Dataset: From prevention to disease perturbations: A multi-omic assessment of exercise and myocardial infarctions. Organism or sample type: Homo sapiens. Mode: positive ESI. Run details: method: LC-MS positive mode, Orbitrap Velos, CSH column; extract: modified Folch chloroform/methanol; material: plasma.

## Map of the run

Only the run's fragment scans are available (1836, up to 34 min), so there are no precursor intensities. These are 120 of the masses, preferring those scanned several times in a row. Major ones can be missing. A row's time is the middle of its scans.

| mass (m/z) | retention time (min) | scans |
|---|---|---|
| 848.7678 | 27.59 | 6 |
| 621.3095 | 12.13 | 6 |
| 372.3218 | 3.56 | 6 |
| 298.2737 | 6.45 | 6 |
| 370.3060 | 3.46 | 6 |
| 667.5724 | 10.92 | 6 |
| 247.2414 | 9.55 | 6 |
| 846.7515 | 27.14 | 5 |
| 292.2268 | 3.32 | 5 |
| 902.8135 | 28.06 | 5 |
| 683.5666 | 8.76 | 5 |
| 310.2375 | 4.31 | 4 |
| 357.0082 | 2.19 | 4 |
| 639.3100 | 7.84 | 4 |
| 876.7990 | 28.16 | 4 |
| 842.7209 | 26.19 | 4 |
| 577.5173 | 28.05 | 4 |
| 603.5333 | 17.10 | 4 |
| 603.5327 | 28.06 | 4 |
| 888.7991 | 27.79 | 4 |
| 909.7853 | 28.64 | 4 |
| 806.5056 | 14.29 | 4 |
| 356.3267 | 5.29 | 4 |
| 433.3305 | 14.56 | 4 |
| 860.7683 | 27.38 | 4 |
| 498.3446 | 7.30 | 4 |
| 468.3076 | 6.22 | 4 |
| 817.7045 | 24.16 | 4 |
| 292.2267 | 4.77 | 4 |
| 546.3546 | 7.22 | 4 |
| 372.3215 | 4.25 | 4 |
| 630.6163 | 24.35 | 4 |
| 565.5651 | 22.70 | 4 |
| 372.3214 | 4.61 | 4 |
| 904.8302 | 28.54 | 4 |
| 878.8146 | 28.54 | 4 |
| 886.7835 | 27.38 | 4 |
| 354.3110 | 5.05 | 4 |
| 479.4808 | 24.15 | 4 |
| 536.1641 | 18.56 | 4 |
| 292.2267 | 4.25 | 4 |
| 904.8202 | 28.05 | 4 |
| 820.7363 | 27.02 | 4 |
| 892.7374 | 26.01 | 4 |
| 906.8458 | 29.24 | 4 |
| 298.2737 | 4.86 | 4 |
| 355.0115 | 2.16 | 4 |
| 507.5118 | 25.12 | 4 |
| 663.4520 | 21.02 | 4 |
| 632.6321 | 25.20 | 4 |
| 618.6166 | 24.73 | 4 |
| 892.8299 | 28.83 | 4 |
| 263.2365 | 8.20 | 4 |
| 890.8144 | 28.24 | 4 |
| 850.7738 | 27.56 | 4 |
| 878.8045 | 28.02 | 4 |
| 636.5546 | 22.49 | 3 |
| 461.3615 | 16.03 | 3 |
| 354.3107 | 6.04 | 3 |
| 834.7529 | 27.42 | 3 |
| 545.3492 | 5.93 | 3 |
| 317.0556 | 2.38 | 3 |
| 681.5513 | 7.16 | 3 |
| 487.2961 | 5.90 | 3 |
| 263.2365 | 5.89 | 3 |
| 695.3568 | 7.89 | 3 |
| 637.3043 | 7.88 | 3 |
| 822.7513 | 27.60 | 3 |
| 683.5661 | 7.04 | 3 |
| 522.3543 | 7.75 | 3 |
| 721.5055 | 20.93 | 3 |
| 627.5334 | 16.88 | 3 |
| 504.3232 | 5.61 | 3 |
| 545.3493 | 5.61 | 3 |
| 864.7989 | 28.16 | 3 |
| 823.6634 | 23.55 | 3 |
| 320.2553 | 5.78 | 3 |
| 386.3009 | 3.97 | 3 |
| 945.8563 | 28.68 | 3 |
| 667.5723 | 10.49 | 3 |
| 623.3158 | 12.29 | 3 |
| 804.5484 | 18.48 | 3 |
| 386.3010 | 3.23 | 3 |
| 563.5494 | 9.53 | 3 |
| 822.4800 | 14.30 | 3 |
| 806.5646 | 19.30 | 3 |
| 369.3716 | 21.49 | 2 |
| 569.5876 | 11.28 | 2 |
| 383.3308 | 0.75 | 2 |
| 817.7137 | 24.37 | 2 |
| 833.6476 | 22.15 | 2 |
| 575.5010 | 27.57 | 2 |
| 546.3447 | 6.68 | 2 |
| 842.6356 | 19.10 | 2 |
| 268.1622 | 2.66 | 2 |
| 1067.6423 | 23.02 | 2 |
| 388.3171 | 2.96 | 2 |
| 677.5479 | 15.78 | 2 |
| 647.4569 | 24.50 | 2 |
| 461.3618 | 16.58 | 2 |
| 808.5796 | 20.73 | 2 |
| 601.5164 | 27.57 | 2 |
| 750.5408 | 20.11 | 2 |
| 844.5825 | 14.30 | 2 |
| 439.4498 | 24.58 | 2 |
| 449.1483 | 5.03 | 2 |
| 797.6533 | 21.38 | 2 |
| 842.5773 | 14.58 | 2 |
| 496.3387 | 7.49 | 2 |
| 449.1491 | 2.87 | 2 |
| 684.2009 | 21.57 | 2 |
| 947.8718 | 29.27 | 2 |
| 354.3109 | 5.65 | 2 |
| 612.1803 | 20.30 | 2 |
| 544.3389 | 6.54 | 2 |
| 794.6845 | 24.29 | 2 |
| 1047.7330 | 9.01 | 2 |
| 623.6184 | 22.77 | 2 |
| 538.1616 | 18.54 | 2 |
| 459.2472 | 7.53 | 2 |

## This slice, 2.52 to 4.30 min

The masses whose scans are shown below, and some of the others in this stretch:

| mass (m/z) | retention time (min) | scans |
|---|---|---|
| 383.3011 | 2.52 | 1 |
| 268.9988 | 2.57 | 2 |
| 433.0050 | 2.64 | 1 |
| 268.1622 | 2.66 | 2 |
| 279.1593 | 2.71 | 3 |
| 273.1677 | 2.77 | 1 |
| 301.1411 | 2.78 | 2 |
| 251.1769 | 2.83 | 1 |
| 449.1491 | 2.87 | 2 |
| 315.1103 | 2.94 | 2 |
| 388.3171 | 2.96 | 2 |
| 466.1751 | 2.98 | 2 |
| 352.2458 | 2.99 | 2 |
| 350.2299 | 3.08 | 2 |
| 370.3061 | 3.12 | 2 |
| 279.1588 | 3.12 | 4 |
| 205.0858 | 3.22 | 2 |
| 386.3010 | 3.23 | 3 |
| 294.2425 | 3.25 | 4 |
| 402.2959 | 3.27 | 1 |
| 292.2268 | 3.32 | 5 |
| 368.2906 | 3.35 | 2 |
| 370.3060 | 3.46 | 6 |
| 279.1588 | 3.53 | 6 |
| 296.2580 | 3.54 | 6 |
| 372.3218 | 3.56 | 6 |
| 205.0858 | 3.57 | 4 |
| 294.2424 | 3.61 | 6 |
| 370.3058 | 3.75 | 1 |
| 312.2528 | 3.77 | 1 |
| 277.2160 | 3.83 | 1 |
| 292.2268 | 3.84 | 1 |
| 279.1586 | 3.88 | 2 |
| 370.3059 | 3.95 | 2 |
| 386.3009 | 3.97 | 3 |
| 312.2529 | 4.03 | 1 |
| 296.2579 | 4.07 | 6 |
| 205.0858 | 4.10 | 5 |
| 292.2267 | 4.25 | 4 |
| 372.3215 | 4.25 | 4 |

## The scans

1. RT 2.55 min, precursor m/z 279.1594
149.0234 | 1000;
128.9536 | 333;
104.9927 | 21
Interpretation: Ion C16H23O4+, likely [M+H]+ of C16H22O4; structure open. Likely class: Benzene and substituted derivatives.
Assigned peaks:
  149.0234 C8H5O3+ (C8H18O lost)

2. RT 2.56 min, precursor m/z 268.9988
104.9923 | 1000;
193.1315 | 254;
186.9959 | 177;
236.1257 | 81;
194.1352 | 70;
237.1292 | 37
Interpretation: Likely salt cluster ion: C6H9O6Na4+. A better scan would help confirm this.

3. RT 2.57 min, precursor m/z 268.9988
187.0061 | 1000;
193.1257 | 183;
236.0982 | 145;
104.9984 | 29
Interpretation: Likely salt cluster ion: C6H9O6Na4+. A better scan would help confirm this.

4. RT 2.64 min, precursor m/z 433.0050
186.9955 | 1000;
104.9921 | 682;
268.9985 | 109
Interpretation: Likely salt cluster ion: C10H15O10Na6+.

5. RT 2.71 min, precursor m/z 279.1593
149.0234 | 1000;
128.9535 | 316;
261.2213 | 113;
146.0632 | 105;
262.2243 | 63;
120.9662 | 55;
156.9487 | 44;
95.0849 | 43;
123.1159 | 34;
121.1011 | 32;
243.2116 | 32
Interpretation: Ion C16H23O4+, likely [M+H]+ of C16H22O4; structure open. Likely class: Benzene and substituted derivatives. A better scan would help confirm this.
Assigned peaks:
  149.0234 C8H5O3+ (C8H18O lost)
  95.0849 C7H11+ (C9H12O4 lost)

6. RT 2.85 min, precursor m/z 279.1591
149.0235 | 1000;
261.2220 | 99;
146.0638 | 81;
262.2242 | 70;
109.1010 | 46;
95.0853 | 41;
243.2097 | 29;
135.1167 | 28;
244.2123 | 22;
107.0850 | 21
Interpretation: Ion C16H23O4+, likely [M+H]+ of C16H22O4; structure open. Likely class: Benzene and substituted derivatives.
Assigned peaks:
  149.0235 C8H5O3+ (C8H18O lost)
  109.1010 C8H13+ (C8H10O4 lost)
  95.0853 C7H11+ (C9H12O4 lost)

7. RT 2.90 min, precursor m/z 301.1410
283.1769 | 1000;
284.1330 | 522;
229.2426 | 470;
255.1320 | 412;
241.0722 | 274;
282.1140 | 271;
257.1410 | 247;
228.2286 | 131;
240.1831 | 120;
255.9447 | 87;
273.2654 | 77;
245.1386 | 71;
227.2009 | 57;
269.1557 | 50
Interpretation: Ion formula C16H22NaO4+; adduct and structure open. Another ion of the same compound would help confirm this.

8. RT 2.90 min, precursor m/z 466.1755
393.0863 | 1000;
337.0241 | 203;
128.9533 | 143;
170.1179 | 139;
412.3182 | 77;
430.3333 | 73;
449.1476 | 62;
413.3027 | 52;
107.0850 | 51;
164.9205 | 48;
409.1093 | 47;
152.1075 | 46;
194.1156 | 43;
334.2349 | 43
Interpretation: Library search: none. Ranked ion formulas (unconfirmed): C28H24N3O4+, score 0.70. If right, neutral C28H23N3O4, [M+H]+. Assuming C28H24N3O4+: fragment formulas: 449.1476 C28H21N2O4+, 393.0863 C24H13N2O4+, 152.1075 C9H14NO+, 107.0850 C8H11+.

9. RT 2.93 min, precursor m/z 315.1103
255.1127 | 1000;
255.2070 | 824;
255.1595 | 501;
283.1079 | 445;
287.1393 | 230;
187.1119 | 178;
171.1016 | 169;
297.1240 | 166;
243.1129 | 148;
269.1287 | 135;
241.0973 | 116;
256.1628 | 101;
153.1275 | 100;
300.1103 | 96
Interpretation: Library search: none. No formula scored well. Fragments with one fitting formula: 171.1016 C9H15O3+, 153.1275 C10H17O+.

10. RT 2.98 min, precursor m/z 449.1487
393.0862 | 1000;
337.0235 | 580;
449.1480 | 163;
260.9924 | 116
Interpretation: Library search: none. Ranked ion formulas (unconfirmed): C19H31O8P2+, score 0.16. Precursor loses C4H8 to 393.0862.

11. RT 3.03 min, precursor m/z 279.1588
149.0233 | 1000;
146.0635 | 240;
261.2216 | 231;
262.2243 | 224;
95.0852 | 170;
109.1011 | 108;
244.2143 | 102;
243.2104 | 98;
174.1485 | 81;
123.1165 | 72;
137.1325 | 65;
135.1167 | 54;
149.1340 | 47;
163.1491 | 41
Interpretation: Ion C16H23O4+, likely [M+H]+ of C16H22O4; structure open. Likely class: Benzene and substituted derivatives. A better scan would help confirm this.
Assigned peaks:
  149.0233 C8H5O3+ (C8H18O lost)
  137.1325 C10H17+ (C6H6O4 lost)
  135.1167 C10H15+ (C6H8O4 lost)
  123.1165 C9H15+ (C7H8O4 lost)
  109.1011 C8H13+ (C8H10O4 lost)
  95.0852 C7H11+ (C9H12O4 lost)

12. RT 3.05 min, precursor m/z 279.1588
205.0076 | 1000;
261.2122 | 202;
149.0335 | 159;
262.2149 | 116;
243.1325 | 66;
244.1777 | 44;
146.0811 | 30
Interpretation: Ion formula C16H23O4+; adduct and structure open. A better scan would help confirm this. Much of the strong signal is not assigned to this ion.

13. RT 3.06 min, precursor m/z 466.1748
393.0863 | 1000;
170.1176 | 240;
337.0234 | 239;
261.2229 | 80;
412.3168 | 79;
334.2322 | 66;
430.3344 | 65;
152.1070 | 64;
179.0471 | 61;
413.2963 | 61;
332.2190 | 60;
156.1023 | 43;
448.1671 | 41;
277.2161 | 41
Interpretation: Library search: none. No formula scored well. Fragments with one fitting formula: 170.1176 C9H16NO2+, 152.1070 C9H14NO+.

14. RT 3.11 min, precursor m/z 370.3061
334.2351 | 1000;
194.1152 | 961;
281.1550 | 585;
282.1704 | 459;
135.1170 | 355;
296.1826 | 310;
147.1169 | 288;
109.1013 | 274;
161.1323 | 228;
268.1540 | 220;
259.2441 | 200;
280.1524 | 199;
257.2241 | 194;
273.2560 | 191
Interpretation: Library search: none. No formula scored well. Fragments with one fitting formula: 161.1323 C12H17+, 147.1169 C11H15+, 135.1170 C10H15+, 109.1013 C8H13+.

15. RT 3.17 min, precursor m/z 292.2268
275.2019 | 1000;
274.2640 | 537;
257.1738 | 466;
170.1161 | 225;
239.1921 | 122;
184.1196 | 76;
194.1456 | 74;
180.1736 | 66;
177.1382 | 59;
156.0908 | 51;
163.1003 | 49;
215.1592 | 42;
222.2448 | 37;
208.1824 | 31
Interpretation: Ion formula C18H30NO2+; adduct and structure open.

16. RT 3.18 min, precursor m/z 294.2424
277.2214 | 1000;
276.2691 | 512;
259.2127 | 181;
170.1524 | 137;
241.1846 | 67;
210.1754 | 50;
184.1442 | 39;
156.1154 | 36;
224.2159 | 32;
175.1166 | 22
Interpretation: Ion formula C18H32NO2+; adduct and structure open. A better scan would help confirm this. Much of the strong signal is not assigned to this ion.

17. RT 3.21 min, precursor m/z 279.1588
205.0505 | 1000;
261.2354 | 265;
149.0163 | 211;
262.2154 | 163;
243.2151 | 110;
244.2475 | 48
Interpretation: Ion formula C16H23O4+; adduct and structure open. A better scan would help confirm this. Much of the strong signal is not assigned to this ion.

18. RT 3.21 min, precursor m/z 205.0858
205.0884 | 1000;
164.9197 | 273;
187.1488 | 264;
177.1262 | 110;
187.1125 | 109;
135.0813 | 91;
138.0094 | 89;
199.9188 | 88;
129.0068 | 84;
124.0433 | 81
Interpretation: Tentative composition C12H13O3+. A better scan would help confirm this.

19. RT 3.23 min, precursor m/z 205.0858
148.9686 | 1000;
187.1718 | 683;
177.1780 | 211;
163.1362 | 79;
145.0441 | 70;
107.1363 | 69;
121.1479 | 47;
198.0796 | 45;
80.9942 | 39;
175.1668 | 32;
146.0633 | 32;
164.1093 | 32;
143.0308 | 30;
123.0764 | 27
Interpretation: Tentative composition C12H13O3+. A better scan would help confirm this. Much of the strong signal is not assigned to this ion.

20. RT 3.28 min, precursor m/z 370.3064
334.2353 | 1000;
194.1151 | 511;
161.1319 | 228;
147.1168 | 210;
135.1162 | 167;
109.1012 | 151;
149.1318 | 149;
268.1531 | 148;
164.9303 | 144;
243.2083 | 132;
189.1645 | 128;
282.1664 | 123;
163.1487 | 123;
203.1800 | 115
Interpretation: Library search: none. No formula scored well. Fragments with one fitting formula: 163.1487 C12H19+, 161.1319 C12H17+, 149.1318 C11H17+, 147.1168 C11H15+, 135.1162 C10H15+, 109.1012 C8H13+.

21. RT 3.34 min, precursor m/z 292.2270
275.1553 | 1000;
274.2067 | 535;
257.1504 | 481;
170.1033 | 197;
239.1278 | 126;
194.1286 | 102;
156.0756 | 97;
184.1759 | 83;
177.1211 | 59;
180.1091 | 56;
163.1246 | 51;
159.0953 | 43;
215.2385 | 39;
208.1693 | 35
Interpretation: Ion formula C18H30NO2+; adduct and structure open. A better scan would help confirm this. Much of the strong signal is not assigned to this ion.

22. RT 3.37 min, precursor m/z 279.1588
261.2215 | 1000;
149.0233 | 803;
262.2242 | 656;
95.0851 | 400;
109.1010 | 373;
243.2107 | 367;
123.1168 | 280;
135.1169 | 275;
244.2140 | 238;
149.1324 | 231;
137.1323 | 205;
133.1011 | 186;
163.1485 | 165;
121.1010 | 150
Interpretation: Ion C16H23O4+, likely [M+H]+ of C16H22O4; structure open. Likely class: Benzene and substituted derivatives.
Chance of each structure for C16H22O4 [M+H]+:
  Dibutyl phthalate, CCCCOC(=O)c1ccccc1C(=O)OCCCC, p=14%
  Diisobutyl phthalate, CC(C)COC(=O)c1ccccc1C(=O)OCC(C)C, p=11%
  MEHP, CCCCC(CC)COC(=O)c1ccccc1C(=O)O, p=4%
  Octyl hydrogen phthalate, CCCCCCCCOC(=O)c1ccccc1C(=O)O, p=3%
  something else, p=68%
Assigned peaks:
  163.1485 C12H19+ (C4H4O4 lost)
  149.1324 C11H17+ (C5H6O4 lost)
  149.0233 C8H5O3+ (C8H18O lost)
  137.1323 C10H17+ (C6H6O4 lost)
  135.1169 C10H15+ (C6H8O4 lost)
  133.1011 C10H13+ (C6H10O4 lost)
  123.1168 C9H15+ (C7H8O4 lost)
  121.1010 C9H13+ (C7H10O4 lost)
  109.1010 C8H13+ (C8H10O4 lost)
  95.0851 C7H11+ (C9H12O4 lost)

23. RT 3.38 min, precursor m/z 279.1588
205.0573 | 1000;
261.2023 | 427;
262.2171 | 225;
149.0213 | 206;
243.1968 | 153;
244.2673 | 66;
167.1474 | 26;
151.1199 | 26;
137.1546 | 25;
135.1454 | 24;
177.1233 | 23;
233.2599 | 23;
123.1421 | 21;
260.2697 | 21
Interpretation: Tentative composition C16H23O4+. A better scan would help confirm this. Much of the strong signal is not assigned to this ion.

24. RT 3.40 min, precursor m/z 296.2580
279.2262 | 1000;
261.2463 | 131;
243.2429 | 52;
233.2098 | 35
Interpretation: Tentative composition C18H34NO2+. Much of the strong signal is not assigned to this ion.

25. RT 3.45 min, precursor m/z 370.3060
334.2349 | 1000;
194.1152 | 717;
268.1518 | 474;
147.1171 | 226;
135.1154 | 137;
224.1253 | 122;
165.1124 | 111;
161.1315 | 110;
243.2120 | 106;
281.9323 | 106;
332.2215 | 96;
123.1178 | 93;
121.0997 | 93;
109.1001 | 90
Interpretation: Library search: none. No formula scored well. Fragments with one fitting formula: 147.1171 C11H15+.

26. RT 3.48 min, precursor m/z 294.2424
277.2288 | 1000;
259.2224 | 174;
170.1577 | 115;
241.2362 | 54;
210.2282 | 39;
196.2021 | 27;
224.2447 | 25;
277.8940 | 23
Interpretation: Ion formula C18H32NO2+; adduct and structure open. A better scan would help confirm this. Much of the strong signal is not assigned to this ion.

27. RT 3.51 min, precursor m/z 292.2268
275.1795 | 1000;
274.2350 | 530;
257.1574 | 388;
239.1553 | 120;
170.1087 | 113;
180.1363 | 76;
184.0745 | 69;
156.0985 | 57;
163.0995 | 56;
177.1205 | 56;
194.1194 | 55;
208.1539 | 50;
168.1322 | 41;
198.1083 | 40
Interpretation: Tentative composition C18H30NO2+. Much of the strong signal is not assigned to this ion.

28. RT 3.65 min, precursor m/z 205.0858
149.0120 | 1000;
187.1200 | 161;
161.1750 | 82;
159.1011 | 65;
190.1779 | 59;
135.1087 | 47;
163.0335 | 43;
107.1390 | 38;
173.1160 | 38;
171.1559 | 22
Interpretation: Tentative composition C12H13O3+. A better scan would help confirm this. Much of the strong signal is not assigned to this ion.

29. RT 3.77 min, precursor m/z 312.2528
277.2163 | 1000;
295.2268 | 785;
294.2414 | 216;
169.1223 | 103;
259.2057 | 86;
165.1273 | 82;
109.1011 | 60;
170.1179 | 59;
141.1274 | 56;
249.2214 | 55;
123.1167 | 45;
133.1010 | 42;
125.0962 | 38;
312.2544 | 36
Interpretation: Ion formula C18H34NO3+; adduct and structure open.
Assigned peaks:
  312.2544 C18H34NO3+ (precursor)
  295.2268 C18H31O3+ (NH3 lost)
  277.2163 C18H29O2+ (H2O + NH3 lost)
  259.2057 C18H27O+ (2 H2O + NH3 lost)
  249.2214 C17H29O+ (CH5NO2 lost)
  170.1179 C9H16NO2+ (C9H18O lost)
  169.1223 C10H17O2+ (C8H17NO lost)
  165.1273 C11H17O+ (C7H17NO2 lost)
  141.1274 C9H17O+ (C9H17NO2 lost)
  133.1010 C10H13+
  123.1167 C9H15+ (C9H19NO3 lost)
  109.1011 C8H13+

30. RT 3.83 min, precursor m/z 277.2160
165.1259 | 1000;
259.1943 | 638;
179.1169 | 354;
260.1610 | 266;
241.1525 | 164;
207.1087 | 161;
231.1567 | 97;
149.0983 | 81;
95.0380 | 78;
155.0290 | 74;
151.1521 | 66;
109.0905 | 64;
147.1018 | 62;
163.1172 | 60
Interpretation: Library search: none. No formula scored well.

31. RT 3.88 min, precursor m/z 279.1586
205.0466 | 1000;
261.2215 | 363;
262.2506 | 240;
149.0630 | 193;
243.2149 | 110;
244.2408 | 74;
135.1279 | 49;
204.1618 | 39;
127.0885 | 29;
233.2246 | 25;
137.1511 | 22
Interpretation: Tentative composition C16H23O4+. Much of the strong signal is not assigned to this ion.

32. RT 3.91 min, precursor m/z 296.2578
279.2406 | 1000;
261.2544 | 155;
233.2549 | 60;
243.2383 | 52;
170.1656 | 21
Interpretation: Ion formula C18H34NO2+; adduct and structure open. A better scan would help confirm this. Much of the strong signal is not assigned to this ion.

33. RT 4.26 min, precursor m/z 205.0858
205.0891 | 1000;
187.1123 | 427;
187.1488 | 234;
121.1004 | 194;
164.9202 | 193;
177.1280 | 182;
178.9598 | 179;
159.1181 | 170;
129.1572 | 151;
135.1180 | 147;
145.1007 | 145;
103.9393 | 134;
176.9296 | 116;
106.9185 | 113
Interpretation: Ion formula C12H13O3+; adduct and structure open. A better scan would help confirm this.

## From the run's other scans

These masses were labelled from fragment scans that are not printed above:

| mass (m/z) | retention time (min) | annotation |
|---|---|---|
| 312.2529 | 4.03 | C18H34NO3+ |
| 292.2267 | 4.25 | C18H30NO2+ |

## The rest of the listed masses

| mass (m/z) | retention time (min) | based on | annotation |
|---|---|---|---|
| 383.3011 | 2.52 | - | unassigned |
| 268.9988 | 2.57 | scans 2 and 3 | probably a salt cluster ion |
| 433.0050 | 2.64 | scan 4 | probably a salt cluster ion |
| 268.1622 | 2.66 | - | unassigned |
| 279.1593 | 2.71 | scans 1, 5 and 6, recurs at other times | probably C16H22O4 [M+H]+ (perhaps background, or a peak's tail) |
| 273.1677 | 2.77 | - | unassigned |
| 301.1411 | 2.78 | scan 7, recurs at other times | probably C16H22NaO4+ (perhaps background, or a peak's tail) |
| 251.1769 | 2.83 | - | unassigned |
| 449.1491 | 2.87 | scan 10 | unassigned |
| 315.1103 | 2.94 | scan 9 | unassigned |
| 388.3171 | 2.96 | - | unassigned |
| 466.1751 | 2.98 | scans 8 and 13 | unassigned |
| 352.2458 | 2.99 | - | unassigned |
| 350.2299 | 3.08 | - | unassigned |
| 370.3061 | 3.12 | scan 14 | unassigned |
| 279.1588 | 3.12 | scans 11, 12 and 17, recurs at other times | probably C16H22O4 [M+H]+ (perhaps background, or a peak's tail) |
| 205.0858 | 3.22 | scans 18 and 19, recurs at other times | tentatively C12H13O3+ (perhaps background, or a peak's tail) |
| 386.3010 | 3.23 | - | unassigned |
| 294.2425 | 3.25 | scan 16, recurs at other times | probably C18H32NO2+ (the spectrum may be mixed) (perhaps background, or a peak's tail) |
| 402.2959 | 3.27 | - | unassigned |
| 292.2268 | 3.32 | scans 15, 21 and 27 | probably C18H30NO2+ |
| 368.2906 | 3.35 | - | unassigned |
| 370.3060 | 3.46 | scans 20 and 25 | unassigned |
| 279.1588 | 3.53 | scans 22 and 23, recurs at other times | probably C16H22O4 [M+H]+ (perhaps background, or a peak's tail) |
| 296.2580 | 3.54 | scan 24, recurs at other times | tentatively C18H34NO2+ (the spectrum may be mixed) (perhaps background, or a peak's tail) |
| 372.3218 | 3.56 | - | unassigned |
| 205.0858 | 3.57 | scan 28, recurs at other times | tentatively C12H13O3+ (the spectrum may be mixed) (perhaps background, or a peak's tail) |
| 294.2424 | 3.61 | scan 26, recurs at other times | probably C18H32NO2+ (the spectrum may be mixed) (perhaps background, or a peak's tail) |
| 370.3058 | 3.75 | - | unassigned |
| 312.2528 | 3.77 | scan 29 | C18H34NO3+ |
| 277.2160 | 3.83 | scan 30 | unassigned |
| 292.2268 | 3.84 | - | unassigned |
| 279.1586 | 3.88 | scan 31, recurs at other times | tentatively C16H23O4+ (the spectrum may be mixed) (perhaps background, or a peak's tail) |
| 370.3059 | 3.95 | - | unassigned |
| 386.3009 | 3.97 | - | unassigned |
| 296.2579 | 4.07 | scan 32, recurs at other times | probably C18H34NO2+ (the spectrum may be mixed) (perhaps background, or a peak's tail) |
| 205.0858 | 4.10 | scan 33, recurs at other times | probably C12H13O3+ (perhaps background, or a peak's tail) |
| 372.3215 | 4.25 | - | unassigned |